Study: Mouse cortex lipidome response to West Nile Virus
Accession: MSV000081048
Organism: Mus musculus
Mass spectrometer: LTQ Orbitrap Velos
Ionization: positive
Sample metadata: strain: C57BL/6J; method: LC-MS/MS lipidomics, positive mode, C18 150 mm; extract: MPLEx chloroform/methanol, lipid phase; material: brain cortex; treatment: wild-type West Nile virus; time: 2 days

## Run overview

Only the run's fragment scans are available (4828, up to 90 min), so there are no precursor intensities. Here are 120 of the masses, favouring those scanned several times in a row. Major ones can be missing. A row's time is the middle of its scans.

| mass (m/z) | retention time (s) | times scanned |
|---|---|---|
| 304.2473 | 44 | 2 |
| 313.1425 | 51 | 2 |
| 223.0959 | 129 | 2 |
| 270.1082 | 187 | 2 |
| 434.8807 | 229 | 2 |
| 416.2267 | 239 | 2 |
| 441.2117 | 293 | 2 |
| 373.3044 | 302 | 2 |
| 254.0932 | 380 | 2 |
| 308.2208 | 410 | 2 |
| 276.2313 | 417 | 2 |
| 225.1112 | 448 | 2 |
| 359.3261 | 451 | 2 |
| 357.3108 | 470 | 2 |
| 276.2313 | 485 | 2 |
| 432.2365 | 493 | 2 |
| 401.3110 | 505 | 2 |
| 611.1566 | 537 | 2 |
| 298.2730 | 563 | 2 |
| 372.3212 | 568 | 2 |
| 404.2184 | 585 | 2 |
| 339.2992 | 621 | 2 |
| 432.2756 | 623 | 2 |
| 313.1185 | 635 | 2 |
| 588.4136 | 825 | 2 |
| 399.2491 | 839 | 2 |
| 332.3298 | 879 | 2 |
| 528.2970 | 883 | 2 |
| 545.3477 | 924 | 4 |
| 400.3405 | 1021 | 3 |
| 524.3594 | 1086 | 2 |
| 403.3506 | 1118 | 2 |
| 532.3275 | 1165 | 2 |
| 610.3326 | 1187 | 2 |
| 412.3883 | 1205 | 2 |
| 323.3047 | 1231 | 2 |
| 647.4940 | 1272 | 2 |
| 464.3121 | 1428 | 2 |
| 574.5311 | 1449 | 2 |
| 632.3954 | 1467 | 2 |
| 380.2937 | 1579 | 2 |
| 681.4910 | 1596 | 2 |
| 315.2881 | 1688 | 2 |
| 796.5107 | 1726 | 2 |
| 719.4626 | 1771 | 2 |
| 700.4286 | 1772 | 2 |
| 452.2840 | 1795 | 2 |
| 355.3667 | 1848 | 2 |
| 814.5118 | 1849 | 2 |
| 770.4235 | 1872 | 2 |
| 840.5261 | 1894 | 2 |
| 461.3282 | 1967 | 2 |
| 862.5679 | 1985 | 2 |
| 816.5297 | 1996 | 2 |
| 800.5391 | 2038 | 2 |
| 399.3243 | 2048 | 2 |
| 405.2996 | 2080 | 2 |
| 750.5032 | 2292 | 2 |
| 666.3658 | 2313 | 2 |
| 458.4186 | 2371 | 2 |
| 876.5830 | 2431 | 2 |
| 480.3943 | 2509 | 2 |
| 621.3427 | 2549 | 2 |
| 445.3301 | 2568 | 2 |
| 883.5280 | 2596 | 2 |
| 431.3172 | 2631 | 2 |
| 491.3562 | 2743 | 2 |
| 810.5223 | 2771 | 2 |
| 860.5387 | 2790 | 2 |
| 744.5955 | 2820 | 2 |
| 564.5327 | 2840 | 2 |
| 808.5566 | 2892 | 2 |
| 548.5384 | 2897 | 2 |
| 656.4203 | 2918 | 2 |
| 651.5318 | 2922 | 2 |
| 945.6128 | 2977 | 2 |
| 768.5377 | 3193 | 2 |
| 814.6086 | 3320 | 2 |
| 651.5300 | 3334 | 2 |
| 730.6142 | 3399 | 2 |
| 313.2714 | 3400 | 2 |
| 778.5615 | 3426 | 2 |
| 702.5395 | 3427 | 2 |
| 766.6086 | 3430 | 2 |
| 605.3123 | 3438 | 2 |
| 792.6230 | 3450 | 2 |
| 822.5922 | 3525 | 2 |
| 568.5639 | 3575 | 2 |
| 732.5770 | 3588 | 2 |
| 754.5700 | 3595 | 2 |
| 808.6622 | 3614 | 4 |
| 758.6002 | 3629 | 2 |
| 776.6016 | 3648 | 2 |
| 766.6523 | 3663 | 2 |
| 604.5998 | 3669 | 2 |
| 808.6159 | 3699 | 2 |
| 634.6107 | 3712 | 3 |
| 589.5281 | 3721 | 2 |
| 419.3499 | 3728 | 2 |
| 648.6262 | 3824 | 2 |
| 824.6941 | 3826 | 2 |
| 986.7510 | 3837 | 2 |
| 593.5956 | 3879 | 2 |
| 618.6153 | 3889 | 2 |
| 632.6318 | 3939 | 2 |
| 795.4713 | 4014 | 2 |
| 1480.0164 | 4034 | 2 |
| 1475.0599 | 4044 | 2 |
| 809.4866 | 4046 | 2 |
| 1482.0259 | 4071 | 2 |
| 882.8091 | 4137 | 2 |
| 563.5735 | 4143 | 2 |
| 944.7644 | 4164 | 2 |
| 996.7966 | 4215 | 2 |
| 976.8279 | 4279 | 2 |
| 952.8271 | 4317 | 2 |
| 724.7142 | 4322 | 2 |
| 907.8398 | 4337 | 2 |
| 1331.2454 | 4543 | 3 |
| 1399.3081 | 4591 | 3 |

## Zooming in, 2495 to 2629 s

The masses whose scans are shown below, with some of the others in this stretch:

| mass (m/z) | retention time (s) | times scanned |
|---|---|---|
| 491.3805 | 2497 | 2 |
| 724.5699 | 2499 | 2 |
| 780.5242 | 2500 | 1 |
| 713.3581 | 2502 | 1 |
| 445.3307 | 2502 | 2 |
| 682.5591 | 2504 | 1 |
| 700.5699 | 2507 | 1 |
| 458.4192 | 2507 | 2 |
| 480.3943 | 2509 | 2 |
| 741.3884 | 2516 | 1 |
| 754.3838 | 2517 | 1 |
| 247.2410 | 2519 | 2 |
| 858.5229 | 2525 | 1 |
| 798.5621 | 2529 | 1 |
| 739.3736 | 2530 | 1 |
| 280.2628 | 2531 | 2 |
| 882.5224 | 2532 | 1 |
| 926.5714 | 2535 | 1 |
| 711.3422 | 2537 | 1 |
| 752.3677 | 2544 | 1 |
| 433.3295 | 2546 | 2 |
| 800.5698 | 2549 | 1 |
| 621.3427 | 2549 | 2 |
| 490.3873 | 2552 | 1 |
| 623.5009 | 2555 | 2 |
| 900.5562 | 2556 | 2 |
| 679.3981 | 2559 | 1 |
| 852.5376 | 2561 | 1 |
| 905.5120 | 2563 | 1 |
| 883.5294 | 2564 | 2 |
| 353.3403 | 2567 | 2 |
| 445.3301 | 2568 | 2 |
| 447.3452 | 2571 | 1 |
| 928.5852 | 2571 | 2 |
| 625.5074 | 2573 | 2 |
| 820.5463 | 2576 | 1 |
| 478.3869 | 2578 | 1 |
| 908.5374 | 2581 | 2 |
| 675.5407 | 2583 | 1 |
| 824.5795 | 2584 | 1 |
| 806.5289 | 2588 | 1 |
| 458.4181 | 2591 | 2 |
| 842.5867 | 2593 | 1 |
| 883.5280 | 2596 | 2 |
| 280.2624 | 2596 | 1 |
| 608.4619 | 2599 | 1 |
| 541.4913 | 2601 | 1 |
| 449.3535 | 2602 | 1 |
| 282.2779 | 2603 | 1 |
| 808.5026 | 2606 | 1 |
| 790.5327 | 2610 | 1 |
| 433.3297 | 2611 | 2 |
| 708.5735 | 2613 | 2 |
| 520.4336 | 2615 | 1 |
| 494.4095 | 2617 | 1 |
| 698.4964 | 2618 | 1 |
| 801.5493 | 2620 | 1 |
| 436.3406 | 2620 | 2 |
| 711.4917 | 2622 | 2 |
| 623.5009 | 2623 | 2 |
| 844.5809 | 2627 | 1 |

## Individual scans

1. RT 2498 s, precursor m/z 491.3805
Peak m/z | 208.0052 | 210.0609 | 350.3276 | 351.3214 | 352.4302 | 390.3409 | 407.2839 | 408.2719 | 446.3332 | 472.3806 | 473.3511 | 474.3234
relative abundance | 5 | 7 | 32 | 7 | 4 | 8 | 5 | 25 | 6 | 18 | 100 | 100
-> Best ion formula, uncertain: C29H51N2O4+. This scan alone may not settle the call.

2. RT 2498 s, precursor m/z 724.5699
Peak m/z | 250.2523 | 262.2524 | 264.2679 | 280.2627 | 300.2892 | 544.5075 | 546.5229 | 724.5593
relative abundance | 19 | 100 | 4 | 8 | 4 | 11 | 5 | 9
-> Tentatively the lipid HexCer 36:3;O2 (C42H77NO8, [M+H]+). (p = 0.64).
Peak formulas, by exact mass: 546.5229 C36H68NO2+ (C6H10O6 lost); 544.5075 C36H66NO2+ (C6H12O6 lost); 280.2627 C18H34NO+; 264.2679 C18H34N+; 262.2524 C18H32N+; 250.2523 C17H32N+

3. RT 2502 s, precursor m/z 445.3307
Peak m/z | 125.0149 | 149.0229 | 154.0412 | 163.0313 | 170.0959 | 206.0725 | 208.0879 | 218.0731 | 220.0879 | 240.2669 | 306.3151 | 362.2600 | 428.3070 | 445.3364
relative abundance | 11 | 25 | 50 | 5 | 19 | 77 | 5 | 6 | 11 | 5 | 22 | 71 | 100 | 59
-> By mass alone: 170.0959 C12H12N+. Tentative formulas, best first: C28H46ClN2+, score 0.28.

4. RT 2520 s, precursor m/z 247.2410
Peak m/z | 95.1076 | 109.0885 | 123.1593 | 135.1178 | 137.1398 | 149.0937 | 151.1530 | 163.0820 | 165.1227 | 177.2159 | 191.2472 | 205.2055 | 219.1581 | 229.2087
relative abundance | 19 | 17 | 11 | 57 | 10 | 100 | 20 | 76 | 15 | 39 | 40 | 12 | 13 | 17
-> Ion formula C18H31+; adduct and structure open. This scan alone may not settle the call. Much of the strong signal is not assigned to this ion.

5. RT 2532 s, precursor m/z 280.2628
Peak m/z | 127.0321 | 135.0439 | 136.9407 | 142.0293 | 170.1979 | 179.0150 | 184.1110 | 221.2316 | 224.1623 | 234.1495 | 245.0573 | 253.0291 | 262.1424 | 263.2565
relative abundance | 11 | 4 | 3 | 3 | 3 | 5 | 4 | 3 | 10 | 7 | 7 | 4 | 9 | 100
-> Ion formula C18H34NO+; adduct and structure open. This scan alone may not settle the call. Much of the strong signal is not assigned to this ion.

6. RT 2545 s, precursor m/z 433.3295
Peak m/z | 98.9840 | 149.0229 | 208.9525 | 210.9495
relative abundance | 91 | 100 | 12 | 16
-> Best ion formula, uncertain: C27H45O4+. Much of the strong signal is not assigned to this ion.

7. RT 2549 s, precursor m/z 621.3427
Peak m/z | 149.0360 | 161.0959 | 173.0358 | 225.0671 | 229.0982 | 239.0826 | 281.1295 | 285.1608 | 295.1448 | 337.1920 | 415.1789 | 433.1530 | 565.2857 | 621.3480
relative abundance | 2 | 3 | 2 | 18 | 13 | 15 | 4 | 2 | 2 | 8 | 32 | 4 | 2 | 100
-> Tentative formulas, best first: C34H55O6P2+, score 0.26.

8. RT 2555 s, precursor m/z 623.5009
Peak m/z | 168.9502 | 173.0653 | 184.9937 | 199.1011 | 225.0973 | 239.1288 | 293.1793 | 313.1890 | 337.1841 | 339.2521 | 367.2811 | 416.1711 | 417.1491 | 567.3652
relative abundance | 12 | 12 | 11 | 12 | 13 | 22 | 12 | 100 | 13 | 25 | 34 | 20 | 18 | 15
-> Ion formula C41H67O4+; adduct and structure open. This scan alone may not settle the call.

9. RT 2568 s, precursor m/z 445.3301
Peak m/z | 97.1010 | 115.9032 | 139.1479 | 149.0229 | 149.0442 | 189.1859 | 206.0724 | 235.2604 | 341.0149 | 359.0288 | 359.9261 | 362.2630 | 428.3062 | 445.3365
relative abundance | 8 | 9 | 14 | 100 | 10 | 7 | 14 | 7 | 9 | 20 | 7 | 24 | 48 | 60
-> Mass differences fit NH3 to 428.3062. By mass alone: 139.1479 C10H19+, 97.1010 C7H13+.

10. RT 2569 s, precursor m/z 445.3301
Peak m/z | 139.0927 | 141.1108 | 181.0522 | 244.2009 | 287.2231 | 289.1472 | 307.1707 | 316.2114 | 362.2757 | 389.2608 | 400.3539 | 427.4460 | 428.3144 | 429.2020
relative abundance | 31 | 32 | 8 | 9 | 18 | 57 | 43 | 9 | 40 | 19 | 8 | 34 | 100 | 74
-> Best ion formula, uncertain: C28H45O4+. This scan alone may not settle the call. Much of the strong signal is not assigned to this ion.

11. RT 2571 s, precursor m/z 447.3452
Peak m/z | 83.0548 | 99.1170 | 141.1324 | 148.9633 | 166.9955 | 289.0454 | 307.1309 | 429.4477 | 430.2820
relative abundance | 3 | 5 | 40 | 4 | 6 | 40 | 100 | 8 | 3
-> Best ion formula, uncertain: C28H47O4+. This scan alone may not settle the call. Much of the strong signal is not assigned to this ion.

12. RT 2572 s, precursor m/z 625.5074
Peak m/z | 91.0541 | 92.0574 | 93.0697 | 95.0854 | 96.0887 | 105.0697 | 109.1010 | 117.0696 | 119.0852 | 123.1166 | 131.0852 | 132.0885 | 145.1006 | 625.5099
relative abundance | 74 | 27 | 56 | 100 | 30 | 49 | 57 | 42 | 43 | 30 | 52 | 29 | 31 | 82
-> Best ion formula, uncertain: C41H67O4+.

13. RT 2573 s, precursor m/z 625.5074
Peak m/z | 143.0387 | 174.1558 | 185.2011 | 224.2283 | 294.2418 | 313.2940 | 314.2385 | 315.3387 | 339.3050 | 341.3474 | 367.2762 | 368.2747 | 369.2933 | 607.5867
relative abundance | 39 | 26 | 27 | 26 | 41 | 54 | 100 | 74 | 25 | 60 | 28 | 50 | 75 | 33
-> Best ion formula, uncertain: C41H67O4+. What was isolated is the M+2 isotope of that ion.

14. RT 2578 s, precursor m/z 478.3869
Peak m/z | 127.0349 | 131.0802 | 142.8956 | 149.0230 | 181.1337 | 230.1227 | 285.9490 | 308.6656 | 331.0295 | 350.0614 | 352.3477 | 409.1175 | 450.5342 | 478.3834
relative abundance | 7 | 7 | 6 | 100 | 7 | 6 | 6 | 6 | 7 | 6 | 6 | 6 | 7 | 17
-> Best ion formula, uncertain: C29H52NO4+. (p = 0.74).
Peak formulas, by exact mass: 478.3834 C29H52NO4+ (precursor); 149.0230 C8H5O3+

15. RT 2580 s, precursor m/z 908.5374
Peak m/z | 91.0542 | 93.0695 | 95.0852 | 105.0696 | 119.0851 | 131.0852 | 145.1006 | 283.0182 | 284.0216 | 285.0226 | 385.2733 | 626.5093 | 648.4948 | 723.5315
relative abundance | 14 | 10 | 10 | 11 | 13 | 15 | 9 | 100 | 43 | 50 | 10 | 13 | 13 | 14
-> By mass alone: 145.1006 C11H13+, 131.0852 C10H11+, 119.0851 C9H11+, 105.0696 C8H9+, 95.0852 C7H11+, 93.0695 C7H9+, 91.0542 C7H7+.

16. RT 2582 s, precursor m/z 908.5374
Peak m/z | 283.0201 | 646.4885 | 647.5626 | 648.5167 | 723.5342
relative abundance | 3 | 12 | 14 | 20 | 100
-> Level 3: PS 46:12 | C52H78NO10P | [M+H]+.
Peak formulas, by exact mass: 648.5167 C39H70NO6+

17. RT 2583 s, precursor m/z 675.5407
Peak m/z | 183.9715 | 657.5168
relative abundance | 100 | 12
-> Best ion formula, uncertain: C37H76N2O6P+. This scan alone may not settle the call. Much of the strong signal is not assigned to this ion.

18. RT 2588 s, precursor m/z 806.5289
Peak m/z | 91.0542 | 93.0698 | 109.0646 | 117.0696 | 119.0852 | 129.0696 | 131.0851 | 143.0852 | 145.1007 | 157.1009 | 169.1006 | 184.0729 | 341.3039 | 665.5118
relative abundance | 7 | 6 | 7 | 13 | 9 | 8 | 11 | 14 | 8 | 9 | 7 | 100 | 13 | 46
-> Ion formula C45H77NO9P+; adduct and structure open. (p = 0.92). Class: Glycerophospholipids.
Peak formulas, by exact mass: 665.5118 C43H69O5+ (C2H8NO4P lost); 341.3039 C21H41O3+; 184.0729 C5H15NO4P+; 169.1006 C13H13+; 157.1009 C12H13+; 145.1007 C11H13+; 143.0852 C11H11+; 131.0851 C10H11+; 129.0696 C10H9+; 119.0852 C9H11+; 117.0696 C9H9+; 109.0646 C7H9O+; 93.0698 C7H9+; 91.0542 C7H7+

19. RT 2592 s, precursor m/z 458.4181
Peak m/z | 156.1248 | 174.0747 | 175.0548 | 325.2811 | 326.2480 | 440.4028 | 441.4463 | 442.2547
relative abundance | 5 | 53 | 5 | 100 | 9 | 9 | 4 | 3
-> Ion formula C27H56NO4+; adduct and structure open. This scan alone may not settle the call.

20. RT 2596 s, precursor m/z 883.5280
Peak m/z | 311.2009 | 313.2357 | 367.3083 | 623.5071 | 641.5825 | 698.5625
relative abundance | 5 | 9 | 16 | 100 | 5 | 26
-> Tentatively the lipid PI 38:6 (C47H79O13P, [M+H]+). This scan alone may not settle the call. (p = 0.65).
Peak formulas, by exact mass: 641.5825 C43H77O3+; 623.5071 C34H71O9+; 313.2357 C18H33O4+; 311.2009 C21H27O2+

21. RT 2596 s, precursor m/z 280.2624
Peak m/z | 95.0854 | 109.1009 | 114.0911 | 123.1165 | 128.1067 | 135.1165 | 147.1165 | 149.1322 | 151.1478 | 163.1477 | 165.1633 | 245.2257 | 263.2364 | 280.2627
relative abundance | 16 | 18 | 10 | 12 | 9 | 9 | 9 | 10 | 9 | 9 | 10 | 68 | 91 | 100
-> Tentatively the lipid FA 18:2 amide (C18H33NO, [M+H]+). (p = 0.70).
Peak formulas, by exact mass: 280.2627 C18H34NO+ (precursor); 263.2364 C18H31O+ (NH3 lost); 245.2257 C18H29+ (H2O + NH3 lost); 165.1633 C12H21+ (C6H13NO lost); 163.1477 C12H19+ (C6H15NO lost); 151.1478 C11H19+ (C7H15NO lost); 149.1322 C11H17+ (C7H17NO lost); 147.1165 C11H15+; 135.1165 C10H15+ (C8H19NO lost); 128.1067 C7H14NO+ (C11H20 lost); 123.1165 C9H15+ (C9H19NO lost); 114.0911 C6H12NO+ (C12H22 lost); 109.1009 C8H13+ (C10H21NO lost); 95.0854 C7H11+ (C11H23NO lost)

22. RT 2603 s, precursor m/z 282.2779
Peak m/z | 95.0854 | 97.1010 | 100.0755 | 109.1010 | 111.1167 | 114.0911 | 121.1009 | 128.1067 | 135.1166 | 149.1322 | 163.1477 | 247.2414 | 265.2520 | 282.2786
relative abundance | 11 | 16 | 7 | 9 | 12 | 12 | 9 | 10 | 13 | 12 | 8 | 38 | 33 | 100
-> Tentatively the lipid FA 18:1 amide (C18H35NO, [M+H]+). (p = 0.53).
Peak formulas, by exact mass: 282.2786 C18H36NO+ (precursor); 265.2520 C18H33O+ (NH3 lost); 247.2414 C18H31+ (H2O + NH3 lost); 149.1322 C11H17+; 135.1166 C10H15+; 128.1067 C7H14NO+ (C11H22 lost); 121.1009 C9H13+; 114.0911 C6H12NO+ (C12H24 lost); 111.1167 C8H15+ (C10H21NO lost); 109.1010 C8H13+ (C10H23NO lost); 100.0755 C5H10NO+ (C13H26 lost); 97.1010 C7H13+ (C11H23NO lost); 95.0854 C7H11+ (C11H25NO lost)

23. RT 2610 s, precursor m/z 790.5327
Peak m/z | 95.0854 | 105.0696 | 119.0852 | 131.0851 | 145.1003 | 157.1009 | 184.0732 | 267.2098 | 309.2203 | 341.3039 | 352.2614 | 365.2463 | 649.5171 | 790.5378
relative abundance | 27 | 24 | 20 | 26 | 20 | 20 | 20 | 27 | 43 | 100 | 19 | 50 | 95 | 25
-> Best ion formula, uncertain: C45H77NO8P+. (p = 0.86).
Peak formulas, by exact mass: 790.5378 C45H77NO8P+ (precursor); 649.5171 C43H69O4+ (C2H8NO4P lost); 365.2463 C25H33O2+; 341.3039 C21H41O3+; 309.2203 C22H29O+; 267.2098 C20H27+; 184.0732 C5H15NO4P+; 157.1009 C12H13+; 145.1003 C11H13+; 131.0851 C10H11+; 119.0852 C9H11+; 105.0696 C8H9+; 95.0854 C7H11+

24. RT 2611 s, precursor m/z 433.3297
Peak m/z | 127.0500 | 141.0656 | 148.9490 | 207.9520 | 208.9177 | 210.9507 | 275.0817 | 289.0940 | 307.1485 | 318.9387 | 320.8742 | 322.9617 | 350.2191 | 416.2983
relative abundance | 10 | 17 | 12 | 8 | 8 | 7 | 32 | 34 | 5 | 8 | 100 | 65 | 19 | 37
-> By mass alone: 141.0656 C6H9N2O2+, 127.0500 C5H7N2O2+.

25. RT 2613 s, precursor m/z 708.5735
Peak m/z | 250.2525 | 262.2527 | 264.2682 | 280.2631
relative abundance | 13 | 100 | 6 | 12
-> Probably HexCer 36:2;O2, C42H79NO8, as [M+H-H2O]+. (p = 0.76).
Peak formulas, by exact mass: 280.2631 C18H34NO+; 264.2682 C18H34N+; 262.2527 C18H32N+; 250.2525 C17H32N+

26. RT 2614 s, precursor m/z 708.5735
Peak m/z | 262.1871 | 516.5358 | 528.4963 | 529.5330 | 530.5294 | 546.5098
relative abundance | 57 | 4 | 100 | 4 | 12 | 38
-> Probably HexCer 36:2;O2, C42H79NO8, as [M+H-H2O]+. This scan alone may not settle the call. (p = 0.70).
Peak formulas, by exact mass: 546.5098 C32H68NO5+ (C10H10O2 lost); 530.5294 C36H68NO+ (C6H10O6 lost); 529.5330 C37H69O+ (C5H9NO6 lost); 528.4963 C32H66NO4+ (C10H12O3 lost)

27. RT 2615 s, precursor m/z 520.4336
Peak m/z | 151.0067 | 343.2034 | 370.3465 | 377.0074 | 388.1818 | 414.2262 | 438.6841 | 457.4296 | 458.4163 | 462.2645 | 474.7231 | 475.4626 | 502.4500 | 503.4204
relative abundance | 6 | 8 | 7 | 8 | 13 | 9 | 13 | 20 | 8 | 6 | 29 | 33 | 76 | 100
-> Best ion formula, uncertain: C32H58NO4+. This scan alone may not settle the call. Much of the strong signal is not assigned to this ion.

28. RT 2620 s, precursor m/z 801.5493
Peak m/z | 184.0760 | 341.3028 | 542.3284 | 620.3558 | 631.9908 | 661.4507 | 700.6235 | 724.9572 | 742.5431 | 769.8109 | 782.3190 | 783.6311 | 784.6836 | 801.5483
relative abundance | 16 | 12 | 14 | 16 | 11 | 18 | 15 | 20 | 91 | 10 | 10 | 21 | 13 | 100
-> Best ion formula, uncertain: C48H73N4O6+. Another ion of the same compound would help confirm this.

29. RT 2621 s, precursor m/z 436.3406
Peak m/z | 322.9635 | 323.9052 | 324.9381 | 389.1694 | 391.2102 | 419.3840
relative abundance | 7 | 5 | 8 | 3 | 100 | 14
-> Best ion formula, uncertain: C26H46NO4+. This scan alone may not settle the call. Much of the strong signal is not assigned to this ion.

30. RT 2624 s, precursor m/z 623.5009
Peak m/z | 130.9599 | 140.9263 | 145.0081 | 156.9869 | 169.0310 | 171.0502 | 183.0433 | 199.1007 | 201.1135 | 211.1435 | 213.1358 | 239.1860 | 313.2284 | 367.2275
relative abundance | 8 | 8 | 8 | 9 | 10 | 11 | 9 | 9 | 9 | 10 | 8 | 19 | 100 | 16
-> Ion formula C41H67O4+; adduct and structure open. This scan alone may not settle the call. Much of the strong signal is not assigned to this ion.

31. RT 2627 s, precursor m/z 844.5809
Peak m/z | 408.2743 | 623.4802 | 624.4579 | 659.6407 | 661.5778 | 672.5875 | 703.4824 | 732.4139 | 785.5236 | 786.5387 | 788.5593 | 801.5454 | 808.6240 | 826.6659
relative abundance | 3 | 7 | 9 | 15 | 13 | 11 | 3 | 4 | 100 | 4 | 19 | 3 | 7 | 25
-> Best ion formula, uncertain: C49H83NO8P+. This scan alone may not settle the call. Much of the strong signal is not assigned to this ion.

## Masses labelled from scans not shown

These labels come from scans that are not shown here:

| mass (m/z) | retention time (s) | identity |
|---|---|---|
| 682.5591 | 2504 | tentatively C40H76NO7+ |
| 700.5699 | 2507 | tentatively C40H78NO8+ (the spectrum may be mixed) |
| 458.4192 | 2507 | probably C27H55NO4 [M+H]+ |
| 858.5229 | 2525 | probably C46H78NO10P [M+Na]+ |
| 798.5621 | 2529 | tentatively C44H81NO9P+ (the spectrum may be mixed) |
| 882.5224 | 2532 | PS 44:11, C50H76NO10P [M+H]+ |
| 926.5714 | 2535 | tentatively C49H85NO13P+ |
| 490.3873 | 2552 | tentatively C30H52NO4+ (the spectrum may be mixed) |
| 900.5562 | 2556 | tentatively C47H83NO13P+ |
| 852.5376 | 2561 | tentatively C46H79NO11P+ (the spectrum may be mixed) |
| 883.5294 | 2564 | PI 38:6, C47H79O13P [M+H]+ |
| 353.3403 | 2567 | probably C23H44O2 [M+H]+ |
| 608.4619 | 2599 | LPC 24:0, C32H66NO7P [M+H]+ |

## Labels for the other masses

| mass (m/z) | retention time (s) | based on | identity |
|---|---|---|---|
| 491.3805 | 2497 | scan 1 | tentatively C29H51N2O4+ |
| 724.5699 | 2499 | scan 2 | tentatively HexCer 36:3;O2, C42H77NO8 [M+H]+ |
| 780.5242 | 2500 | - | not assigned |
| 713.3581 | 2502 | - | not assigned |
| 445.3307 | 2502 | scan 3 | not assigned |
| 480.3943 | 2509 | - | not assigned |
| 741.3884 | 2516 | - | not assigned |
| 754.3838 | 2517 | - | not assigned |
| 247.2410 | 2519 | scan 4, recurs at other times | probably C18H31+ (the spectrum may be mixed) (perhaps background, or a peak's tail) |
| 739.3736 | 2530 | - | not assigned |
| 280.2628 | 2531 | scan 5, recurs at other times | probably C18H34NO+ (the spectrum may be mixed) (perhaps background, or a peak's tail) |
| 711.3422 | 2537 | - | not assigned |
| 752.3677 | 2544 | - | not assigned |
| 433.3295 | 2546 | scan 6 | tentatively C27H45O4+ (the spectrum may be mixed) |
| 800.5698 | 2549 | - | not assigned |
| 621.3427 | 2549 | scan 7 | not assigned |
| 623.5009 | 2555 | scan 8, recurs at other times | probably C41H67O4+ (perhaps background, or a peak's tail) |
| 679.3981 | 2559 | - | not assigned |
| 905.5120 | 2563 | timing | probably [M+Na]+ of the molecule that gives 883.5294 (PI 38:6) |
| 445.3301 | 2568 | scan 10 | tentatively C28H45O4+ (the spectrum may be mixed) |
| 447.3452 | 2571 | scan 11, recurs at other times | tentatively C28H47O4+ (the spectrum may be mixed) (perhaps background, or a peak's tail) |
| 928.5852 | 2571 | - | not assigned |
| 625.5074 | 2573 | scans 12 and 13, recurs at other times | perhaps an isotope peak of C41H67O4+ (perhaps background, or a peak's tail) |
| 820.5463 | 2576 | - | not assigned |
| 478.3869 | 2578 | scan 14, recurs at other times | tentatively C29H52NO4+ (perhaps background, or a peak's tail) |
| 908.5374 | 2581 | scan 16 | PS 46:12, C52H78NO10P [M+H]+ |
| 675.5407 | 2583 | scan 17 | tentatively C37H76N2O6P+ (the spectrum may be mixed) |
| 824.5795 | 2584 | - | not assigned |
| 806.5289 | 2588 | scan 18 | C45H77NO9P+ |
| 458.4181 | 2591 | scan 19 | probably C27H56NO4+ |
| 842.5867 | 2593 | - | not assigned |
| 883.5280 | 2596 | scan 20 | tentatively PI 38:6, C47H79O13P [M+H]+ |
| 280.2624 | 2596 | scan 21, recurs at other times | tentatively FA 18:2 amide, C18H33NO [M+H]+ (perhaps background, or a peak's tail) |
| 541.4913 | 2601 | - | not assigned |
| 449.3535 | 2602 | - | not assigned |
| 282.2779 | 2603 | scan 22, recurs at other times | tentatively FA 18:1 amide, C18H35NO [M+H]+, usually a lab contaminant (perhaps background, or a peak's tail) |
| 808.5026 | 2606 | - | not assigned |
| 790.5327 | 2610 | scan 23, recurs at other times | tentatively C45H77NO8P+ (perhaps background, or a peak's tail) |
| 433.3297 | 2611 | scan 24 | not assigned |
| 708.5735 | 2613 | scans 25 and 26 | likely HexCer 36:2;O2, C42H79NO8 [M+H-H2O]+ |
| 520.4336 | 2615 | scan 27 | tentatively C32H58NO4+ (the spectrum may be mixed) |
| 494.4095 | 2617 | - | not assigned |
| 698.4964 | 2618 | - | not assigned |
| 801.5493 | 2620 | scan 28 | tentatively C48H73N4O6+ |
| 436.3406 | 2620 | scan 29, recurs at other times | tentatively C26H46NO4+ (the spectrum may be mixed) (perhaps background, or a peak's tail) |
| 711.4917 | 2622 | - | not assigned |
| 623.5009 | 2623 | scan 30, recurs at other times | probably C41H67O4+ (the spectrum may be mixed) (perhaps background, or a peak's tail) |
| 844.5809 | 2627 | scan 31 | tentatively C49H83NO8P+ (the spectrum may be mixed) |

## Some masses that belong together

- At 2564 s, 2 masses probably come from one molecule, PI 38:6 (C47H79O13P): 883.5294 [M+H]+ and 905.5120 [M+Na]+.